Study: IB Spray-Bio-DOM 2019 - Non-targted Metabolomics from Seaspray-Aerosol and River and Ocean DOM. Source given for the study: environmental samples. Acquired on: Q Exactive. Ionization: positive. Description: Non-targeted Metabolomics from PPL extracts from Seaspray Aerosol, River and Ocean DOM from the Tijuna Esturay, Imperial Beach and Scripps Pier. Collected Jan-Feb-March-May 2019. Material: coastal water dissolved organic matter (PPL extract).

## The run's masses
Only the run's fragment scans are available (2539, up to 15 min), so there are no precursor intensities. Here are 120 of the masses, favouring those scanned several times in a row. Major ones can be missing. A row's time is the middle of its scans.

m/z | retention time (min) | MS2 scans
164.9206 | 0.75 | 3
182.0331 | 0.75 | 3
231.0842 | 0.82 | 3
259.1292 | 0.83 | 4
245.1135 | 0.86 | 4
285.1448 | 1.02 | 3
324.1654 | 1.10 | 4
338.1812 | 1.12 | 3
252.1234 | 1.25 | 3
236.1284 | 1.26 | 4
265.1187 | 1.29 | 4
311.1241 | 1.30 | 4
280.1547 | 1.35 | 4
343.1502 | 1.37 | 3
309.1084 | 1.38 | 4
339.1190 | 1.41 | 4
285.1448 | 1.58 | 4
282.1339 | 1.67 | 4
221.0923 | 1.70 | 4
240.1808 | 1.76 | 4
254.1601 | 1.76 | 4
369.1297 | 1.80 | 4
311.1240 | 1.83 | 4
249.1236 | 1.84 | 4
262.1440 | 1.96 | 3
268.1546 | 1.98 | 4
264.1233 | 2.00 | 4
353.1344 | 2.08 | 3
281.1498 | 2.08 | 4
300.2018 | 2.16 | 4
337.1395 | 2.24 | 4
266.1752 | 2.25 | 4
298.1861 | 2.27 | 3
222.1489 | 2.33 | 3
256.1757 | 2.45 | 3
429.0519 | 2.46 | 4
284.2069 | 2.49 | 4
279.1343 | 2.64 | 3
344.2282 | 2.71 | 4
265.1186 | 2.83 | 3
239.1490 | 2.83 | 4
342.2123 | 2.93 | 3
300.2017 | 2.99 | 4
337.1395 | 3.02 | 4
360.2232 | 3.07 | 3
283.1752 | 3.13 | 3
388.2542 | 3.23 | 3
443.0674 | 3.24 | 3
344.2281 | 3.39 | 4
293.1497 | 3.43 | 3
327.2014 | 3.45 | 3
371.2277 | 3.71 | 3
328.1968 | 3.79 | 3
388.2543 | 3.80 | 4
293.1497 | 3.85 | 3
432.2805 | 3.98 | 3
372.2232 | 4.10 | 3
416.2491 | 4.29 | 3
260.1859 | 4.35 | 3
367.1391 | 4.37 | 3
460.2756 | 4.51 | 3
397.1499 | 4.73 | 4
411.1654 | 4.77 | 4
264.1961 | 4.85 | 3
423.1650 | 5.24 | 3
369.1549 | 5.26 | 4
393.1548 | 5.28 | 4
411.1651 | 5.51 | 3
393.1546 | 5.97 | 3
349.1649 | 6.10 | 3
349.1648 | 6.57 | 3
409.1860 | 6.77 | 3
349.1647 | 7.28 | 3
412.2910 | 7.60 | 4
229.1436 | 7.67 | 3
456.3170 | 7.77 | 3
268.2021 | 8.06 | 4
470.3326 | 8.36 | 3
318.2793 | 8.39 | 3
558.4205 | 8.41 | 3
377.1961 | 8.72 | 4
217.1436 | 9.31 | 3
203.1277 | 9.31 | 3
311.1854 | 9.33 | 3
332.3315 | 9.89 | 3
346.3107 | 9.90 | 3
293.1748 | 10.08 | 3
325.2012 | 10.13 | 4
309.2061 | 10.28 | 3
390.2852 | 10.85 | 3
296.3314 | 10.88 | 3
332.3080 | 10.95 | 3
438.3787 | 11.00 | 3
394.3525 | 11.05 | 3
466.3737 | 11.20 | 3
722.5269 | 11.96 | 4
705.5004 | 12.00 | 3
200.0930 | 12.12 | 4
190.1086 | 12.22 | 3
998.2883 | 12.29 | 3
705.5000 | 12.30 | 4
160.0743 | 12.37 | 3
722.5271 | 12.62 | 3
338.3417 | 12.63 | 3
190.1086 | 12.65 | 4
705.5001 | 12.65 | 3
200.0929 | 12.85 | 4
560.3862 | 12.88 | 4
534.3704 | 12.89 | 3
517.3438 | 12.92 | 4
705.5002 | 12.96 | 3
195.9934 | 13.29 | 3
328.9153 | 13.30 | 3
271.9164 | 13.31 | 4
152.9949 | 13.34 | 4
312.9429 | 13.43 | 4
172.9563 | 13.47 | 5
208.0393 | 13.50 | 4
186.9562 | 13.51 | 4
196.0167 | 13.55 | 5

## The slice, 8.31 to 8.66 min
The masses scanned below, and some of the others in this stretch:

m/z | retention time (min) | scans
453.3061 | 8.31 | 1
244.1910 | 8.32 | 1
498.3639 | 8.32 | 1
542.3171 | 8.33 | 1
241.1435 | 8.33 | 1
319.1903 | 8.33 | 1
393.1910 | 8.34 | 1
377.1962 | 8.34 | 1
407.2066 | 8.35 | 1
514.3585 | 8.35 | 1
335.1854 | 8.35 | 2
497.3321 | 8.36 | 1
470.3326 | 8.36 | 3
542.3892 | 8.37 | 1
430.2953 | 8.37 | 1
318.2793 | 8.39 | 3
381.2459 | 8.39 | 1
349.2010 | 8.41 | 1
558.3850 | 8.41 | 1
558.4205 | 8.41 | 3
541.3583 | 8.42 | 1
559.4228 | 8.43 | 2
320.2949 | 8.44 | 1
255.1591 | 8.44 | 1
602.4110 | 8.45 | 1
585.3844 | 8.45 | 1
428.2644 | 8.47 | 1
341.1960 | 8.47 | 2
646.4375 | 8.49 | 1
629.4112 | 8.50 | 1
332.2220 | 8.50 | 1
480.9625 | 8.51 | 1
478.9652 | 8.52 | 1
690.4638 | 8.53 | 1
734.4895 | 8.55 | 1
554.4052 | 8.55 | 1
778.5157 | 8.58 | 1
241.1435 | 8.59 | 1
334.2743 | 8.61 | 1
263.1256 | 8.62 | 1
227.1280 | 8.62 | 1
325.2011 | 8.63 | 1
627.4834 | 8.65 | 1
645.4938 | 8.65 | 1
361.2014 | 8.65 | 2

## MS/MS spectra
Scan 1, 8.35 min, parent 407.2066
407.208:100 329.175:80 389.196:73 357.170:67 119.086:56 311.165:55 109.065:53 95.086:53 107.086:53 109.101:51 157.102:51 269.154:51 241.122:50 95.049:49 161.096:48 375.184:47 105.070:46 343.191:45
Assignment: Ion C22H31O7+, likely [M+H]+ of C22H30O7; structure open. Estimated probability 0.83.
Assigned peaks:
- 95.049 C6H7O+
- 95.086 C7H11+
- 105.070 C8H9+
- 107.086 C8H11+
- 109.065 C7H9O+
- 109.101 C8H13+
- 119.086 C9H11+
- 157.102 C12H13+
- 161.096 C11H13O+
- 241.122 C16H17O2+ loss of C6H14O5
- 269.154 C18H21O2+ loss of C4H10O5
- 311.165 C20H23O3+
- 329.175 C20H25O4+ loss of C2H6O3
- 343.191 C21H27O4+ loss of CH2O2 + H2O
- 357.170 C21H25O5+
- 389.196 C22H29O6+ loss of H2O
- 407.208 precursor

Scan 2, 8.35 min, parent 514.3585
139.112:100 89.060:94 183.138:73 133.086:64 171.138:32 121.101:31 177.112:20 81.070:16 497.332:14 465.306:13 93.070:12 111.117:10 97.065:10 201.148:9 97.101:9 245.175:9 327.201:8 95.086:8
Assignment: Ion C24H52NO10+, likely [M+NH4]+ of C24H48O10; structure open. Estimated probability 1.00. Likely class: Fatty Acyls.
Assigned peaks:
- 81.070 C6H9+
- 89.060 C4H9O2+
- 93.070 C7H9+
- 95.086 C7H11+
- 97.065 C6H9O+
- 97.101 C7H13+
- 111.117 C8H15+
- 121.101 C9H13+
- 133.086 C6H13O3+
- 139.112 C9H15O+
- 171.138 C10H19O2+
- 177.112 C8H17O4+
- 183.138 C11H19O2+
- 201.148 C11H21O3+
- 245.175 C13H25O4+
- 327.201 C14H31O8+ loss of C10H21NO2
- 465.306 C23H45O9+
- 497.332 C24H49O10+ loss of NH3
Ranked candidates for C24H48O10 [M+NH4]+:
- COC(=O)CCCCCCCCOCCOCCOCCOCCOCCOCCOCCO (in silico) 10%
- other 90%

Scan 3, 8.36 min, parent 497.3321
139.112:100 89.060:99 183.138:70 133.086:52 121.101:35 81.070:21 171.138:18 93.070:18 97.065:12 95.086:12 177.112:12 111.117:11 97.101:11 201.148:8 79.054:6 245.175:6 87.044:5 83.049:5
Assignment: Comes out with scan 2, and together they fit one molecule, C24H48O10, as [M+NH4]+ there and [M+H]+ here. The ion is then C24H49O10+.
Assigned peaks:
- 79.054 C6H7+
- 81.070 C6H9+
- 83.049 C5H7O+
- 87.044 C4H7O2+
- 89.060 C4H9O2+
- 93.070 C7H9+
- 95.086 C7H11+
- 97.065 C6H9O+
- 97.101 C7H13+
- 111.117 C8H15+
- 121.101 C9H13+
- 133.086 C6H13O3+
- 139.112 C9H15O+
- 171.138 C10H19O2+
- 177.112 C8H17O4+
- 183.138 C11H19O2+
- 201.148 C11H21O3+
- 245.175 C13H25O4+

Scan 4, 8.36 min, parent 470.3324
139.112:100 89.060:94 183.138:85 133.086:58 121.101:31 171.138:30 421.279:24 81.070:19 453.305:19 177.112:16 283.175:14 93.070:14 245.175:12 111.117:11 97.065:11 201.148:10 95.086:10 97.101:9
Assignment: Ion C22H48NO9+, likely [M+NH4]+ of C22H44O9; structure open. Estimated probability 1.00. Likely class: Fatty Acyls.
Assigned peaks:
- 81.070 C6H9+
- 89.060 C4H9O2+
- 93.070 C7H9+
- 95.086 C7H11+
- 97.065 C6H9O+
- 97.101 C7H13+
- 111.117 C8H15+
- 121.101 C9H13+
- 133.086 C6H13O3+
- 139.112 C9H15O+
- 171.138 C10H19O2+
- 177.112 C8H17O4+
- 183.138 C11H19O2+
- 201.148 C11H21O3+
- 245.175 C13H25O4+
- 283.175 C12H27O7+ loss of C10H21NO2
- 421.279 C21H41O8+
- 453.305 C22H45O9+ loss of NH3

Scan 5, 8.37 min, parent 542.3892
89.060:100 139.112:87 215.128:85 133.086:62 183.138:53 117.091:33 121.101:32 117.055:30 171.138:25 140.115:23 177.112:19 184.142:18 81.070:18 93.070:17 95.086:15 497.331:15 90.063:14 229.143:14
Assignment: Ion C26H56NO10+, likely [M+NH4]+ of C26H52O10; structure open. Estimated probability 0.97.
Assigned peaks:
- 81.070 C6H9+
- 89.060 C4H9O2+
- 93.070 C7H9+
- 95.086 C7H11+
- 117.055 C5H9O3+
- 117.091 C6H13O2+
- 121.101 C9H13+
- 133.086 C6H13O3+
- 139.112 C9H15O+
- 171.138 C10H19O2+
- 177.112 C8H17O4+
- 183.138 C11H19O2+
- 215.128 C11H19O4+
- 229.143 C12H21O4+

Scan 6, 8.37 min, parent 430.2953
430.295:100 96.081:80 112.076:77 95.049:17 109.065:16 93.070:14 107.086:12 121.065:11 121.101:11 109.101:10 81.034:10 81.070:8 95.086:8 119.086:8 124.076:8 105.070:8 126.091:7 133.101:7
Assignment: Ion formula C26H40NO4+; adduct and structure open. Estimated probability 1.00.
Assigned peaks:
- 81.034 C5H5O+
- 81.070 C6H9+
- 93.070 C7H9+
- 95.049 C6H7O+
- 95.086 C7H11+
- 96.081 C6H10N+
- 105.070 C8H9+
- 107.086 C8H11+
- 109.065 C7H9O+
- 109.101 C8H13+
- 112.076 C6H10NO+
- 119.086 C9H11+
- 121.065 C8H9O+
- 121.101 C9H13+
- 124.076 C7H10NO+
- 126.091 C7H12NO+
- 133.101 C10H13+
- 430.295 precursor

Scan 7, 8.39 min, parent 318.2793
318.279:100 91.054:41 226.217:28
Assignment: Ion formula C21H36NO+; adduct and structure open. Estimated probability 1.00. Likely class: Benzene and substituted derivatives.
Assigned peaks:
- 91.054 C7H7+
- 226.217 C14H28NO+ loss of C7H8
- 318.279 precursor

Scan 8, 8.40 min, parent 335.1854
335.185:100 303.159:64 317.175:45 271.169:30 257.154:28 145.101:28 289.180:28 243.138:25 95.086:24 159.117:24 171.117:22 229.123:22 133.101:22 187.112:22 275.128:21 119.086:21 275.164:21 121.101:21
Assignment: Ion formula C19H27O5+; adduct and structure open. Estimated probability 1.00.
Assigned peaks:
- 95.086 C7H11+
- 119.086 C9H11+
- 121.101 C9H13+
- 133.101 C10H13+
- 145.101 C11H13+ loss of C8H14O5
- 159.117 C12H15+ loss of C7H12O5
- 171.117 C13H15+ loss of C6H12O5
- 187.112 C13H15O+ loss of C6H12O4
- 229.123 C15H17O2+ loss of C4H10O3
- 243.138 C16H19O2+ loss of C3H8O3
- 257.154 C17H21O2+ loss of C2H6O3
- 271.169 C18H23O2+ loss of CH2O2 + H2O
- 275.128 C16H19O4+ loss of C3H8O
- 275.164 C17H23O3+ loss of C2H4O2
- 289.180 C18H25O3+ loss of CH2O2
- 303.159 C18H23O4+ loss of CH4O
- 317.175 C19H25O4+ loss of H2O
- 335.185 precursor

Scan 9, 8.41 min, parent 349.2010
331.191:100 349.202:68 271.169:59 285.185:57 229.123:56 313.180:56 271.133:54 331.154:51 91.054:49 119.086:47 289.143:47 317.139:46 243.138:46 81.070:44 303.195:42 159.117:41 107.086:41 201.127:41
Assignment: Ion formula C20H29O5+; adduct and structure open. Estimated probability 1.00.
Assigned peaks:
- 81.070 C6H9+
- 91.054 C7H7+
- 107.086 C8H11+
- 119.086 C9H11+
- 159.117 C12H15+ loss of C8H14O5
- 201.127 C14H17O+ loss of C6H12O4
- 229.123 C15H17O2+ loss of C5H12O3
- 243.138 C16H19O2+ loss of C4H10O3
- 271.133 C17H19O3+
- 271.169 C18H23O2+ loss of C2H6O3
- 285.185 C19H25O2+ loss of CH2O2 + H2O
- 289.143 C17H21O4+ loss of C3H8O
- 303.195 C19H27O3+ loss of CH2O2
- 313.180 C20H25O3+ loss of 2 H2O
- 331.191 C20H27O4+ loss of H2O
- 349.202 precursor

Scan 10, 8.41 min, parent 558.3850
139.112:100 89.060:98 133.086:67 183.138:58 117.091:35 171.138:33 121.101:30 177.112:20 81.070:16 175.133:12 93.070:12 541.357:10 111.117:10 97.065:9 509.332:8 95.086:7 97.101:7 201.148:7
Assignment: Ion C26H56NO11+, likely [M+NH4]+ of C26H52O11; structure open. Estimated probability 0.94.
Assigned peaks:
- 81.070 C6H9+
- 89.060 C4H9O2+
- 93.070 C7H9+
- 95.086 C7H11+
- 97.065 C6H9O+
- 97.101 C7H13+
- 111.117 C8H15+
- 117.091 C6H13O2+
- 121.101 C9H13+
- 133.086 C6H13O3+
- 139.112 C9H15O+
- 171.138 C10H19O2+
- 175.133 C9H19O3+
- 177.112 C8H17O4+
- 183.138 C11H19O2+
- 201.148 C11H21O3+
- 509.332 C25H49O10+

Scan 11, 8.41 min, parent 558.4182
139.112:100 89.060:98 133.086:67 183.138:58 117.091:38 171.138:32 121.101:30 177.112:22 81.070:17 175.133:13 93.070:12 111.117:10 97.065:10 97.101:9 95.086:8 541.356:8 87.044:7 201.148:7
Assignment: By mass alone: 171.138 C10H19O2+, 139.112 C9H15O+, 133.086 C6H13O3+, 121.101 C9H13+, 117.091 C6H13O2+, 111.117 C8H15+, 97.101 C7H13+, 97.065 C6H9O+, 95.086 C7H11+, 93.070 C7H9+, 89.060 C4H9O2+, 87.044 C4H7O2+, 81.070 C6H9+. Possible markers: 133.086 (polyethylene glycol unit), 89.060 (polyethylene glycol unit).

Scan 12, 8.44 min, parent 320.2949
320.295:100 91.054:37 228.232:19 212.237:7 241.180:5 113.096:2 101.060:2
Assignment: Ion formula C21H38NO+; adduct and structure open. Estimated probability 1.00. Likely class: Benzene and substituted derivatives.
Assigned peaks:
- 91.054 C7H7+
- 113.096 C7H13O+
- 212.237 C14H30N+ loss of C7H8O
- 228.232 C14H30NO+ loss of C7H8
- 320.295 precursor

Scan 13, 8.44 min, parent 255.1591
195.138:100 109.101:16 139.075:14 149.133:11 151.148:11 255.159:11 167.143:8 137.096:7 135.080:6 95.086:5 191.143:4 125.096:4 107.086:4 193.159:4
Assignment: Ion formula C14H23O4+; adduct and structure open. Estimated probability 0.99.
Assigned peaks:
- 95.086 C7H11+ loss of C7H12O4
- 107.086 C8H11+ loss of C6H12O4
- 109.101 C8H13+ loss of C6H10O4
- 125.096 C8H13O+ loss of C6H10O3
- 135.080 C9H11O+ loss of C5H12O3
- 137.096 C9H13O+ loss of C5H10O3
- 139.075 C8H11O2+ loss of C6H12O2
- 149.133 C11H17+ loss of C3H6O4
- 151.148 C11H19+ loss of C3H4O4
- 167.143 C11H19O+ loss of C3H4O3
- 191.143 C13H19O+ loss of CH2O2 + H2O
- 193.159 C13H21O+ loss of CH2O3
- 195.138 C12H19O2+ loss of C2H4O2
- 255.159 precursor

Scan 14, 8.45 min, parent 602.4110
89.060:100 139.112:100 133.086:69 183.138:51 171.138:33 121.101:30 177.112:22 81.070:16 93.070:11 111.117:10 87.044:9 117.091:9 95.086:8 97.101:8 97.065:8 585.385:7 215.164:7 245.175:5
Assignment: Ion C28H60NO12+, likely [M+NH4]+ of C28H56O12; structure open. Estimated probability 0.99. Likely class: Fatty Acyls.
Assigned peaks:
- 81.070 C6H9+
- 87.044 C4H7O2+
- 89.060 C4H9O2+
- 93.070 C7H9+
- 95.086 C7H11+
- 97.065 C6H9O+
- 97.101 C7H13+
- 111.117 C8H15+
- 117.091 C6H13O2+
- 121.101 C9H13+
- 133.086 C6H13O3+
- 139.112 C9H15O+
- 171.138 C10H19O2+
- 177.112 C8H17O4+
- 183.138 C11H19O2+
- 215.164 C12H23O3+
- 245.175 C13H25O4+
- 585.385 C28H57O12+ loss of NH3

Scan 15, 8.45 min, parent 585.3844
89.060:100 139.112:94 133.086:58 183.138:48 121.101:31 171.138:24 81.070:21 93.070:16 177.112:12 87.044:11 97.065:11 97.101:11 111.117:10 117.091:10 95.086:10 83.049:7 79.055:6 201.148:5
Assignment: Appears at about the same time as scan 14, and the two masses fit one molecule, C28H56O12, as [M+NH4]+ there and [M+H]+ here. So this ion is probably C28H57O12+.
Assigned peaks:
- 79.055 C6H7+
- 81.070 C6H9+
- 83.049 C5H7O+
- 87.044 C4H7O2+
- 89.060 C4H9O2+
- 93.070 C7H9+
- 95.086 C7H11+
- 97.065 C6H9O+
- 97.101 C7H13+
- 111.117 C8H15+
- 117.091 C6H13O2+
- 121.101 C9H13+
- 133.086 C6H13O3+
- 139.112 C9H15O+
- 171.138 C10H19O2+
- 177.112 C8H17O4+
- 183.138 C11H19O2+
- 201.148 C11H21O3+

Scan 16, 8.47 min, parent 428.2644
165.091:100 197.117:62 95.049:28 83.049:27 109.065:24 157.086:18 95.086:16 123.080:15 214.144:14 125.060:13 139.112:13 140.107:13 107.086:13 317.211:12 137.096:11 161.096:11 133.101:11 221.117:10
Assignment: Ion formula C22H38NO7+; adduct and structure open. Estimated probability 1.00.
Assigned peaks:
- 83.049 C5H7O+
- 95.049 C6H7O+
- 95.086 C7H11+
- 107.086 C8H11+
- 109.065 C7H9O+
- 123.080 C8H11O+
- 125.060 C7H9O2+
- 133.101 C10H13+
- 137.096 C9H13O+
- 139.112 C9H15O+
- 140.107 C8H14NO+
- 157.086 C8H13O3+
- 161.096 C11H13O+
- 165.091 C10H13O2+
- 197.117 C11H17O3+
- 214.144 C11H20NO3+
- 221.117 C13H17O3+
- 317.211 C20H29O3+

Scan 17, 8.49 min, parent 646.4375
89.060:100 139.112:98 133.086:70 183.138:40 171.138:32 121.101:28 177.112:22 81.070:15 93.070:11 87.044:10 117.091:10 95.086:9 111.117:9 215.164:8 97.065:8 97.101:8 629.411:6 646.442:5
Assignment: Ion C30H64NO13+, likely [M+NH4]+ of C30H60O13; structure open. Estimated probability 1.00. Likely class: Fatty Acyls.
Assigned peaks:
- 81.070 C6H9+
- 87.044 C4H7O2+
- 89.060 C4H9O2+
- 93.070 C7H9+
- 95.086 C7H11+
- 97.065 C6H9O+
- 97.101 C7H13+
- 111.117 C8H15+
- 117.091 C6H13O2+
- 121.101 C9H13+
- 133.086 C6H13O3+
- 139.112 C9H15O+
- 171.138 C10H19O2+
- 177.112 C8H17O4+
- 183.138 C11H19O2+
- 215.164 C12H23O3+
- 629.411 C30H61O13+ loss of NH3
- 646.442 precursor

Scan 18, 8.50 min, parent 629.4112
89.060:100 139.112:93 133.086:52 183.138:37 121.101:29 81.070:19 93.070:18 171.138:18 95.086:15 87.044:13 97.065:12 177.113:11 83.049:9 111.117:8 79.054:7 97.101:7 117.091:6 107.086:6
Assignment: Comes out with scan 17, and together they fit one molecule, C30H60O13, as [M+NH4]+ there and [M+H]+ here. That would make the ion C30H61O13+.
Assigned peaks:
- 79.054 C6H7+
- 81.070 C6H9+
- 83.049 C5H7O+
- 87.044 C4H7O2+
- 89.060 C4H9O2+
- 93.070 C7H9+
- 95.086 C7H11+
- 97.065 C6H9O+
- 97.101 C7H13+
- 107.086 C8H11+
- 111.117 C8H15+
- 117.091 C6H13O2+
- 121.101 C9H13+
- 133.086 C6H13O3+
- 139.112 C9H15O+
- 171.138 C10H19O2+
- 177.113 C8H17O4+
- 183.138 C11H19O2+

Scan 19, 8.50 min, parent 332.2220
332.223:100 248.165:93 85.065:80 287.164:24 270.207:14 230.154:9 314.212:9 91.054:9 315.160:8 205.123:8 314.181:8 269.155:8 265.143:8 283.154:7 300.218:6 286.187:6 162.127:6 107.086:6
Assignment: Ion formula C20H30NO3+; adduct and structure open. Estimated probability 1.00.
Assigned peaks:
- 85.065 C5H9O+
- 91.054 C7H7+
- 107.086 C8H11+
- 162.127 C11H16N+ loss of C9H14O3
- 205.123 C13H17O2+ loss of C7H13NO
- 230.154 C15H20NO+ loss of C5H10O2
- 248.165 C15H22NO2+ loss of C5H8O
- 269.155 C18H21O2+
- 287.164 C18H23O3+ loss of C2H7N
- 314.212 C20H28NO2+ loss of H2O
- 332.223 precursor

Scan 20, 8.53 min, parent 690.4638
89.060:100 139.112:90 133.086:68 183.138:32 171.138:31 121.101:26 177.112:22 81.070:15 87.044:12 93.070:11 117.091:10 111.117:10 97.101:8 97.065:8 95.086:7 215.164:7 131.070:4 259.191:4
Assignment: Ion C32H68NO14+, likely [M+NH4]+ of C32H64O14; structure open. Estimated probability 1.00. Likely class: Fatty Acyls.
Assigned peaks:
- 81.070 C6H9+
- 87.044 C4H7O2+
- 89.060 C4H9O2+
- 93.070 C7H9+
- 95.086 C7H11+
- 97.065 C6H9O+
- 97.101 C7H13+
- 111.117 C8H15+
- 117.091 C6H13O2+
- 121.101 C9H13+
- 131.070 C6H11O3+
- 133.086 C6H13O3+
- 139.112 C9H15O+
- 171.138 C10H19O2+
- 177.112 C8H17O4+
- 183.138 C11H19O2+
- 215.164 C12H23O3+
- 259.191 C14H27O4+

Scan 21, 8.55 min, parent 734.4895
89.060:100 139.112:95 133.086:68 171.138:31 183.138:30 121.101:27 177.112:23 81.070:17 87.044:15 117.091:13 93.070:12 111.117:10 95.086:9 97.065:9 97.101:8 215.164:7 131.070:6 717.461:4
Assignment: Ion C34H72NO15+, likely [M+NH4]+ of C34H68O15; structure open. Estimated probability 0.99. Likely class: Fatty Acyls.
Assigned peaks:
- 81.070 C6H9+
- 87.044 C4H7O2+
- 89.060 C4H9O2+
- 93.070 C7H9+
- 95.086 C7H11+
- 97.065 C6H9O+
- 97.101 C7H13+
- 111.117 C8H15+
- 117.091 C6H13O2+
- 121.101 C9H13+
- 131.070 C6H11O3+
- 133.086 C6H13O3+
- 139.112 C9H15O+
- 171.138 C10H19O2+
- 177.112 C8H17O4+
- 183.138 C11H19O2+
- 215.164 C12H23O3+

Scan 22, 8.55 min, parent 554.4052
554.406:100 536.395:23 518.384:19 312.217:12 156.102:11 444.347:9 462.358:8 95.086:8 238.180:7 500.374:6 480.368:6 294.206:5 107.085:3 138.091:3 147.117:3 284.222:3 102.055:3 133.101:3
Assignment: Ion C31H56NO7+, likely [M+H]+ of C31H55NO7; structure open. Estimated probability 0.89.
Assigned peaks:
- 95.086 C7H11+
- 102.055 C4H8NO2+
- 107.085 C8H11+
- 133.101 C10H13+
- 138.091 C8H12NO+
- 147.117 C11H15+
- 156.102 C8H14NO2+
- 238.180 C14H24NO2+
- 284.222 C16H30NO3+
- 294.206 C17H28NO3+
- 312.217 C17H30NO4+
- 444.347 C28H46NO3+
- 462.358 C28H48NO4+ loss of C3H8O3
- 480.368 C28H50NO5+ loss of C3H6O2
- 500.374 C31H50NO4+ loss of 3 H2O
- 518.384 C31H52NO5+ loss of 2 H2O
- 536.395 C31H54NO6+ loss of H2O
- 554.406 precursor

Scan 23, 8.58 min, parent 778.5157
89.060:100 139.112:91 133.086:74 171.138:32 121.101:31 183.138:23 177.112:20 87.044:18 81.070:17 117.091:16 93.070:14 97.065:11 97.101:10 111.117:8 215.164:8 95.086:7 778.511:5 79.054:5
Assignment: Ion C36H76NO16+, likely [M+NH4]+ of C36H72O16; structure open. Estimated probability 0.97.
Assigned peaks:
- 79.054 C6H7+
- 81.070 C6H9+
- 87.044 C4H7O2+
- 89.060 C4H9O2+
- 93.070 C7H9+
- 95.086 C7H11+
- 97.065 C6H9O+
- 97.101 C7H13+
- 111.117 C8H15+
- 117.091 C6H13O2+
- 121.101 C9H13+
- 133.086 C6H13O3+
- 139.112 C9H15O+
- 171.138 C10H19O2+
- 177.112 C8H17O4+
- 183.138 C11H19O2+
- 215.164 C12H23O3+
- 778.511 precursor

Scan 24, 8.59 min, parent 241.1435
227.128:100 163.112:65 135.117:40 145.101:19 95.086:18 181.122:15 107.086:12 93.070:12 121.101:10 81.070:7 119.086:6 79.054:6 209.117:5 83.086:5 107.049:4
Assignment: Ion C13H21O4+, likely [M+H]+ of C13H20O4; structure open. Estimated probability 0.99.
Assigned peaks:
- 79.054 C6H7+ loss of C7H14O4
- 81.070 C6H9+ loss of C7H12O4
- 83.086 C6H11+ loss of C7H10O4
- 93.070 C7H9+ loss of C6H12O4
- 95.086 C7H11+ loss of C6H10O4
- 107.049 C7H7O+ loss of C6H14O3
- 107.086 C8H11+ loss of C5H10O4
- 119.086 C9H11+ loss of C4H10O4
- 121.101 C9H13+ loss of C4H8O4
- 135.117 C10H15+ loss of C3H6O4
- 145.101 C11H13+
- 163.112 C11H15O+ loss of C2H6O3
- 181.122 C11H17O2+ loss of C2H4O2
- 209.117 C12H17O3+ loss of CH4O
- 227.128 C12H19O4+ loss of CH2

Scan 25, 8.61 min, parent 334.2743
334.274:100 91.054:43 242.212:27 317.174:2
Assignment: Ion C21H36NO2+, likely [M]+ of C21H36NO2; structure open. Estimated probability 0.92. Likely class: Benzene and substituted derivatives.
Assigned peaks:
- 91.054 C7H7+
- 242.212 C14H28NO2+ loss of C7H8
- 334.274 precursor
Ranked candidates for C21H36NO2 [M]+:
- C[N+](C)(CCCCCCCCCCCC(=O)O)Cc1ccccc1 (in silico) 19%
- benzyl-(2-decoxy-2-oxoethyl)-dimethylazanium, CCCCCCCCCCOC(=O)C[N+](C)(C)Cc1ccccc1 5%
- other 76%

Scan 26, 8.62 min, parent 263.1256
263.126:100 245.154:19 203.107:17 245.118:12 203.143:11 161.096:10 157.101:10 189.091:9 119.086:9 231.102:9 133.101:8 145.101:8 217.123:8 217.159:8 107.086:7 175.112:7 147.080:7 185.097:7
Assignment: Elutes with scan 24, and the two masses fit one molecule, C13H20O4, as [M+H]+ there and [M+Na]+ here. From this scan alone: By mass alone: 133.101 C10H13+, 119.086 C9H11+, 107.086 C8H11+.

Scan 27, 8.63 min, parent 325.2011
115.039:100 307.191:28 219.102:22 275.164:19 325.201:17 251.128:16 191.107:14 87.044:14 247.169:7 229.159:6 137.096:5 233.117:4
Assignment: Ion formula C18H29O5+; adduct and structure open. Estimated probability 0.99.
Assigned peaks:
- 87.044 C4H7O2+
- 115.039 C5H7O3+
- 137.096 C9H13O+ loss of C9H16O4
- 191.107 C12H15O2+ loss of C6H14O3
- 229.159 C16H21O+
- 247.169 C16H23O2+ loss of C2H6O3
- 251.128 C14H19O4+ loss of C4H10O
- 275.164 C17H23O3+
- 307.191 C18H27O4+ loss of H2O
- 325.201 precursor

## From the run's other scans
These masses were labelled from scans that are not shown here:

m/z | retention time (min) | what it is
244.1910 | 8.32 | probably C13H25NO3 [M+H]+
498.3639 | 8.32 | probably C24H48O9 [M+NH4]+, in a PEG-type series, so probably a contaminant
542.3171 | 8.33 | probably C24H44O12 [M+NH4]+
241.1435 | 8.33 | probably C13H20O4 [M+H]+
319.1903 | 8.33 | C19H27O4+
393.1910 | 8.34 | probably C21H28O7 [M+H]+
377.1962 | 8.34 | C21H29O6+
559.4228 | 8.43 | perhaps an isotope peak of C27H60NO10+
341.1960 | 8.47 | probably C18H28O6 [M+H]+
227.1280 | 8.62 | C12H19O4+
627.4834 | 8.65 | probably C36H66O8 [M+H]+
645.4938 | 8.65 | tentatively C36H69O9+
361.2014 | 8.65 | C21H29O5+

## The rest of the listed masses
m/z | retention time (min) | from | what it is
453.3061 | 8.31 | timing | probably [M+H]+ of the molecule that gives 470.3326 (C22H44O9), in a PEG-type series, so probably a contaminant
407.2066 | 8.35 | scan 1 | probably C22H30O7 [M+H]+
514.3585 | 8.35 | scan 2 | probably C24H48O10 [M+NH4]+, in a PEG-type series, so probably a contaminant
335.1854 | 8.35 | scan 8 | C19H27O5+
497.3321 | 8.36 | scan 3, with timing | probably [M+H]+ of the molecule that gives 514.3585 (C24H48O10), in a PEG-type series, so probably a contaminant
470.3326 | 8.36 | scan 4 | probably C22H44O9 [M+NH4]+, in a PEG-type series, so probably a contaminant
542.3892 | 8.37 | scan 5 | probably C26H52O10 [M+NH4]+, in a PEG-type series, so probably a contaminant
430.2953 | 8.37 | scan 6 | C26H40NO4+
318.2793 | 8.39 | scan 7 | C21H36NO+
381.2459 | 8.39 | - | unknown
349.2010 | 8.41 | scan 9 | C20H29O5+
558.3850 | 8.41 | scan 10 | probably C26H52O11 [M+NH4]+, in a PEG-type series, so probably a contaminant
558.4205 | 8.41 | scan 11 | unknown
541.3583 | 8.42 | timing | probably [M+H]+ of the molecule that gives 558.3850 (C26H52O11), in a PEG-type series, so probably a contaminant
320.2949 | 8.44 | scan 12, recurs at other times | C21H38NO+ (perhaps background, or a peak's tail)
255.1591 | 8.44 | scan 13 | C14H23O4+
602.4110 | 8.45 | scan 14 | probably C28H56O12 [M+NH4]+, in a PEG-type series, so probably a contaminant
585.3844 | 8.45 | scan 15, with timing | probably [M+H]+ of the molecule that gives 602.4110 (C28H56O12), in a PEG-type series, so probably a contaminant
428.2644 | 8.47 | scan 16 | C22H38NO7+
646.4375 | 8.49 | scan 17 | probably C30H60O13 [M+NH4]+, in a PEG-type series, so probably a contaminant
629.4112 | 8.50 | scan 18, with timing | probably [M+H]+ of the molecule that gives 646.4375 (C30H60O13), in a PEG-type series, so probably a contaminant
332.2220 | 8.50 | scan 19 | C20H30NO3+
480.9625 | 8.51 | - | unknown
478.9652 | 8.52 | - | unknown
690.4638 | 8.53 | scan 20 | probably C32H64O14 [M+NH4]+, in a PEG-type series, so probably a contaminant
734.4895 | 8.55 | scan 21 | probably C34H68O15 [M+NH4]+, in a PEG-type series, so probably a contaminant
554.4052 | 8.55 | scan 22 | probably C31H55NO7 [M+H]+
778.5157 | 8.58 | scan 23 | probably C36H72O16 [M+NH4]+, in a PEG-type series, so probably a contaminant
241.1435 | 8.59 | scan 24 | probably C13H20O4 [M+H]+
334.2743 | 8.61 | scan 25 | probably C21H36NO2 [M]+
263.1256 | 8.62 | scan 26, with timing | probably [M+Na]+ of the molecule that gives 241.1435 (C13H20O4)
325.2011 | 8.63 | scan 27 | C18H29O5+

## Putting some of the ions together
- At 8.35 min, 2 masses probably come from one molecule, C24H48O10, in a PEG-type series, so probably a contaminant: 514.3585 [M+NH4]+ and 497.3321 [M+H]+.
- At 8.36 min, 2 masses probably come from one molecule, C22H44O9, in a PEG-type series, so probably a contaminant: 470.3326 [M+NH4]+ and 453.3061 [M+H]+.
- At 8.41 min, 2 masses probably come from one molecule, C26H52O11, in a PEG-type series, so probably a contaminant: 558.3850 [M+NH4]+ and 541.3583 [M+H]+.
- At 8.45 min, 2 masses probably come from one molecule, C28H56O12, in a PEG-type series, so probably a contaminant: 602.4110 [M+NH4]+ and 585.3844 [M+H]+.
- At 8.49 min, 2 masses probably come from one molecule, C30H60O13, in a PEG-type series, so probably a contaminant: 646.4375 [M+NH4]+ and 629.4112 [M+H]+.
- At 8.59 min, 2 masses probably come from one molecule, C13H20O4: 241.1435 [M+H]+ and 263.1256 [M+Na]+.